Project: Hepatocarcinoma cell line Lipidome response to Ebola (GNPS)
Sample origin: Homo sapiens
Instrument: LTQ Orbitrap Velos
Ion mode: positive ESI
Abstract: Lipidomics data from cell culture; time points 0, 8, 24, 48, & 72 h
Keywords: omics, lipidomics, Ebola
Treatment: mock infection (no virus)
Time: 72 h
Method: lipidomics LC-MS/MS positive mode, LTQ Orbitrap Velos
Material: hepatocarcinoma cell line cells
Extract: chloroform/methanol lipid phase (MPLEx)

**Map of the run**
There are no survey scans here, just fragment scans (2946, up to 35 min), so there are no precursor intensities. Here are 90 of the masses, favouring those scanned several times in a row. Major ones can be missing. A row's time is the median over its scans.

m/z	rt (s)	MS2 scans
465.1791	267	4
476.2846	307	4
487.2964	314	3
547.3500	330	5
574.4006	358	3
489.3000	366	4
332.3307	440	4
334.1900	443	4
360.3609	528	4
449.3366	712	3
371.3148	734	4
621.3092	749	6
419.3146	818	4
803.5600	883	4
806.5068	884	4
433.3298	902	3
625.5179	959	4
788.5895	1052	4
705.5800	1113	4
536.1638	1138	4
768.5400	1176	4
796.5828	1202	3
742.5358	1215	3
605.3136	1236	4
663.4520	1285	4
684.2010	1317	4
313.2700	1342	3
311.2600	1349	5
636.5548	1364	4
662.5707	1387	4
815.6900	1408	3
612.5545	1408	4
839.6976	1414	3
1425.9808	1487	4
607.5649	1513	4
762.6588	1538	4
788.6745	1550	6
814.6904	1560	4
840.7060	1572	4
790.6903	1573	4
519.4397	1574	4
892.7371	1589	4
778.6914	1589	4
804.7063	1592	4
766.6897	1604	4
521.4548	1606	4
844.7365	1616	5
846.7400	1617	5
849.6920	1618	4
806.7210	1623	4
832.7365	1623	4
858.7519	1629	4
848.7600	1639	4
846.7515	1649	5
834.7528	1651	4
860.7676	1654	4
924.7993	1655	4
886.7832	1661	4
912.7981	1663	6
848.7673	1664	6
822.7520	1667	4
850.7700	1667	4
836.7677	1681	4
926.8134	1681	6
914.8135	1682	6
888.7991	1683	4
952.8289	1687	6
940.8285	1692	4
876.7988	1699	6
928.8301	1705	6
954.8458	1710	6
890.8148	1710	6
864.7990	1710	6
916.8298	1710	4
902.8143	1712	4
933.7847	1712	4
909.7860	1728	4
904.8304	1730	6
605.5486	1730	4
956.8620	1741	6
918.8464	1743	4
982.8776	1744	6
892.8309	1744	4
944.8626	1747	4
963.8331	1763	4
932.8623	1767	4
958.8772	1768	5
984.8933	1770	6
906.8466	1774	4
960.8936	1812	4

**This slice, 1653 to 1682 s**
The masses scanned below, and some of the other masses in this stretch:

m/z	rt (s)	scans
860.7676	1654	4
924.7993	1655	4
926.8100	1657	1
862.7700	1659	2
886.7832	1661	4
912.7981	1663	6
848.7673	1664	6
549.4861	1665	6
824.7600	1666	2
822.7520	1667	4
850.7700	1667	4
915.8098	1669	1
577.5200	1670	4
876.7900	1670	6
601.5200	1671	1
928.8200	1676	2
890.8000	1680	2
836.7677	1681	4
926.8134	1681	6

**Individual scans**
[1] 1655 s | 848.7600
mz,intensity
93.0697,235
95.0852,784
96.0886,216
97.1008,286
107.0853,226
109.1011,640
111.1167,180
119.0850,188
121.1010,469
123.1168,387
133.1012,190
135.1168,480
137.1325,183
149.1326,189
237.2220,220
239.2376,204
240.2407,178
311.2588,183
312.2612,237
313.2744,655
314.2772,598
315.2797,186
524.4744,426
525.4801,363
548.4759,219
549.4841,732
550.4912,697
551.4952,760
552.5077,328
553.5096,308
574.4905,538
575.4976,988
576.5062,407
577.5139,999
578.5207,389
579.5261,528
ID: The ion is C53H100NO6+. The selected precursor is its M+2 isotope peak.

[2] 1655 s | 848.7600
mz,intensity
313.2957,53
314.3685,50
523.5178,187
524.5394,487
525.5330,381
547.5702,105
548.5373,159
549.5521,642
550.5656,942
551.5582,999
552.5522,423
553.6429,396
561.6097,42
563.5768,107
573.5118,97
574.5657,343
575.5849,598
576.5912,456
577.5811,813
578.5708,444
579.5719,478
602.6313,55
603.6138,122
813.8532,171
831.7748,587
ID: Tentative composition C53H100NO6+. The selected precursor is its M+2 isotope peak.

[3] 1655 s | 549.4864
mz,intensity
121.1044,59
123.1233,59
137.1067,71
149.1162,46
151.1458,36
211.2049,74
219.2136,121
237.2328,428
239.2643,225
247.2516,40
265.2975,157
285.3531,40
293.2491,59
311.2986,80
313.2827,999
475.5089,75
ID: Tentative composition C35H65O4+. Much of the strong signal is not assigned to this ion.

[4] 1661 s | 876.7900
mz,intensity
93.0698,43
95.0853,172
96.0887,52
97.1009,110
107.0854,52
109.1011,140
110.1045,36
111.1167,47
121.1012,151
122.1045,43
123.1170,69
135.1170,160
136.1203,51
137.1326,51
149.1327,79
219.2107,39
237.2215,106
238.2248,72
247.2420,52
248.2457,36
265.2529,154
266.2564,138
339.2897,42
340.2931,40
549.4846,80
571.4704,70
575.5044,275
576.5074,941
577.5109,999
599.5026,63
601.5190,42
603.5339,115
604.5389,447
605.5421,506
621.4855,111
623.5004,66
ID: Tentative composition C55H104NO6+. The selected precursor is its M+2 isotope peak.

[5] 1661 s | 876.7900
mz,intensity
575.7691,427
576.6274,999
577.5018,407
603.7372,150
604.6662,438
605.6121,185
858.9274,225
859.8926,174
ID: Tentative composition C55H104NO6+. The selected precursor is its M+2 isotope peak.

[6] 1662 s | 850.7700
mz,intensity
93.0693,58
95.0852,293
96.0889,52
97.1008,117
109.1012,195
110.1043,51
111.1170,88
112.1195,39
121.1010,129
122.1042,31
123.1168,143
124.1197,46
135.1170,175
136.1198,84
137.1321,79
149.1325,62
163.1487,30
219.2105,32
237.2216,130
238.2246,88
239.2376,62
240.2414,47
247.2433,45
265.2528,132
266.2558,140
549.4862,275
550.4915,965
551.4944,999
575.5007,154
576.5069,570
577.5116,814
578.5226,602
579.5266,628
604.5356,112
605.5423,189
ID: Small ions: 149.1325 C11H17+, 137.1321 C10H17+, 135.1170 C10H15+, 123.1168 C9H15+, 121.1010 C9H13+, 111.1170 C8H15+, 109.1012 C8H13+, 97.1008 C7H13+, 95.0852 C7H11+, 93.0693 C7H9+. No formula scored well. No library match.

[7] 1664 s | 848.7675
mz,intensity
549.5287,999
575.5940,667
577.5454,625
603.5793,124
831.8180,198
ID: The ion is C53H102NO6+. This scan alone may not settle the call.

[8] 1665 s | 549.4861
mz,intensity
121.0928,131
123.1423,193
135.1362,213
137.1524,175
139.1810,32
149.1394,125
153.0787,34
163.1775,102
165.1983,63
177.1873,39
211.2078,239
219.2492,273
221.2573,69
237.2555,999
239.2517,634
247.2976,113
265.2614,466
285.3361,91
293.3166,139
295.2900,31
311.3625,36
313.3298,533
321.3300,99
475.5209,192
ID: Tentative composition C35H65O4+. This scan alone may not settle the call.

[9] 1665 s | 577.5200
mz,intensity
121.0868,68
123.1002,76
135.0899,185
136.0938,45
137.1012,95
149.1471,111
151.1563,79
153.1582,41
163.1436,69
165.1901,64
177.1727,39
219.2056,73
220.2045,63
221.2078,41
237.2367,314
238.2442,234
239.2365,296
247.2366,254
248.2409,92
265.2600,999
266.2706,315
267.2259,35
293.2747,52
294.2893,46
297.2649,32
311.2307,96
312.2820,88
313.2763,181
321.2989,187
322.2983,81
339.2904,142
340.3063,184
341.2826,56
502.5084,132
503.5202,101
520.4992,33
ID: The ion is C37H69O4+. This scan alone may not settle the call.

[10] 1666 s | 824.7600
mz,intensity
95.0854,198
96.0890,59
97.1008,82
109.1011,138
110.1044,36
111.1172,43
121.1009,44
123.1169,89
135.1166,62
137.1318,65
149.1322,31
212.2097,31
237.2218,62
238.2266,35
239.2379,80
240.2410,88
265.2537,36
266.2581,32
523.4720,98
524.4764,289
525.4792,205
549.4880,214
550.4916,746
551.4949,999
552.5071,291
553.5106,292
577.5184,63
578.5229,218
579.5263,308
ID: Tentative composition C51H100NO6+. The selected precursor is its M+2 isotope peak.

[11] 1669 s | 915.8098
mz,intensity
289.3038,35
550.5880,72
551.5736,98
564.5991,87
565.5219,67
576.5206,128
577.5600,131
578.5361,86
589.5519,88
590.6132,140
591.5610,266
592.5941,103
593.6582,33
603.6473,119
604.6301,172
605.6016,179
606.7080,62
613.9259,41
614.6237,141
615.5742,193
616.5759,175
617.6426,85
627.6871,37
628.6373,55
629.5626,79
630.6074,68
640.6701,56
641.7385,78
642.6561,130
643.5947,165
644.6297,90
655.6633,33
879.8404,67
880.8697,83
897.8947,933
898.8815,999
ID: Tentative composition C57H107N2O6+. Another ion of the same compound would help confirm this.

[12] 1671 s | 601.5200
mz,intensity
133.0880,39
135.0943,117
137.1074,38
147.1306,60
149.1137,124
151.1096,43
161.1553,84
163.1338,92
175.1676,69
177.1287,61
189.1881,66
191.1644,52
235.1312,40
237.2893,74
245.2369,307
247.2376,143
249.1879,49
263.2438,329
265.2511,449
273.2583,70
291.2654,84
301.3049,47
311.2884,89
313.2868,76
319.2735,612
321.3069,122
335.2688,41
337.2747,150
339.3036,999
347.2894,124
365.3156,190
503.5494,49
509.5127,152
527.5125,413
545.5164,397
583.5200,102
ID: Tentative composition C39H69O4+. This scan alone may not settle the call. Much of the strong signal is not assigned to this ion.

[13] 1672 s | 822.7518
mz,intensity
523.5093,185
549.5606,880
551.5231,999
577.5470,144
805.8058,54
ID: Tentative composition C51H100NO6+.

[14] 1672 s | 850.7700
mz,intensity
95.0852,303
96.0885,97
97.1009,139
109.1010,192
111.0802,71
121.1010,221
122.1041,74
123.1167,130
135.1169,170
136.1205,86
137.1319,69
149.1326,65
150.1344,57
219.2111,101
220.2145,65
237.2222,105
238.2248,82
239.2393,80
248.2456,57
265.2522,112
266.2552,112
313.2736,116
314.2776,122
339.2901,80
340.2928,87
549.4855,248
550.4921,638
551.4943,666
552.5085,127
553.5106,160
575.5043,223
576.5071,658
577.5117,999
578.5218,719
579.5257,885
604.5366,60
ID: Small ions: 149.1326 C11H17+, 137.1319 C10H17+, 135.1169 C10H15+, 123.1167 C9H15+, 121.1010 C9H13+, 111.0802 C7H11O+, 109.1010 C8H13+, 97.1009 C7H13+, 95.0852 C7H11+. No formula scored well. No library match.

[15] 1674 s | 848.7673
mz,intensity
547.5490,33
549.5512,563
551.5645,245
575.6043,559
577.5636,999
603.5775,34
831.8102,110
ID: The ion is C53H102NO6+. This scan alone may not settle the call.

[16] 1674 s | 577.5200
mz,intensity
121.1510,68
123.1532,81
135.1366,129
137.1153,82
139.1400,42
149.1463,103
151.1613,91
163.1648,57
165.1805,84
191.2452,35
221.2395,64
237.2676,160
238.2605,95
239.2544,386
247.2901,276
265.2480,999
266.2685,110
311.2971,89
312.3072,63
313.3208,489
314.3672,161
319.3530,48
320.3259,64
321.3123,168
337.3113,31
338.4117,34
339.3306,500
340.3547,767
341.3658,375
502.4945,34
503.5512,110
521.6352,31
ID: The ion is C37H69O4+. This scan alone may not settle the call.

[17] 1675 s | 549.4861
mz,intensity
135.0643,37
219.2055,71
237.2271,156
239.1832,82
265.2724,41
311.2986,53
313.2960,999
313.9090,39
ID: The ion is C35H65O4+. This scan alone may not settle the call. Much of the strong signal is not assigned to this ion.

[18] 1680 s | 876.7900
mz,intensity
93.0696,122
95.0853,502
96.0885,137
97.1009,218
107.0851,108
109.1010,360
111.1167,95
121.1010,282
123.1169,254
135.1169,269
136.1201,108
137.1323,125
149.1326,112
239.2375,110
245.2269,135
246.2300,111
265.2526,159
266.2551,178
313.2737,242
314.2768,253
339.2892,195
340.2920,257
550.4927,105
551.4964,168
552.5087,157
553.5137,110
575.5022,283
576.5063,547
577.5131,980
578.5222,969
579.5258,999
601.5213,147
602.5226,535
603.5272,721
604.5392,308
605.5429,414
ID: Tentative composition C55H104NO6+. The selected precursor is its M+2 isotope peak.

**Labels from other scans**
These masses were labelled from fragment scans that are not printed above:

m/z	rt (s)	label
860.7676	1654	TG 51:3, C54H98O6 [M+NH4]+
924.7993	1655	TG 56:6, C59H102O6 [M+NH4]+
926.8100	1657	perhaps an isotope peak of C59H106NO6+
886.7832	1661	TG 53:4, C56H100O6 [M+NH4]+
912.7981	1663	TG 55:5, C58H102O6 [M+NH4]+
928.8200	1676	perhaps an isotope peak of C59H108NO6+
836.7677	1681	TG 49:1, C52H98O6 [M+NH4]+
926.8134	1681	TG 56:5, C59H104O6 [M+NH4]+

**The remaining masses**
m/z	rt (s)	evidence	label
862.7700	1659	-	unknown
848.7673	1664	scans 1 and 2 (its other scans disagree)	perhaps an isotope peak of C53H100NO6+
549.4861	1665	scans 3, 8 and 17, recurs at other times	tentatively C35H65O4+ (the spectrum may be mixed) (perhaps background, or a peak's tail)
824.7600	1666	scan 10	perhaps an isotope peak of C51H100NO6+
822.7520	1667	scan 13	tentatively C51H100NO6+
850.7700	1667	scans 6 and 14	unknown
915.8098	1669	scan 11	tentatively C57H107N2O6+
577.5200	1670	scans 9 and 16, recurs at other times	probably C37H69O4+ (perhaps background, or a peak's tail)
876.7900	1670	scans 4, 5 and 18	perhaps an isotope peak of C55H104NO6+
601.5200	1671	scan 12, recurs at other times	tentatively C39H69O4+ (the spectrum may be mixed) (perhaps background, or a peak's tail)
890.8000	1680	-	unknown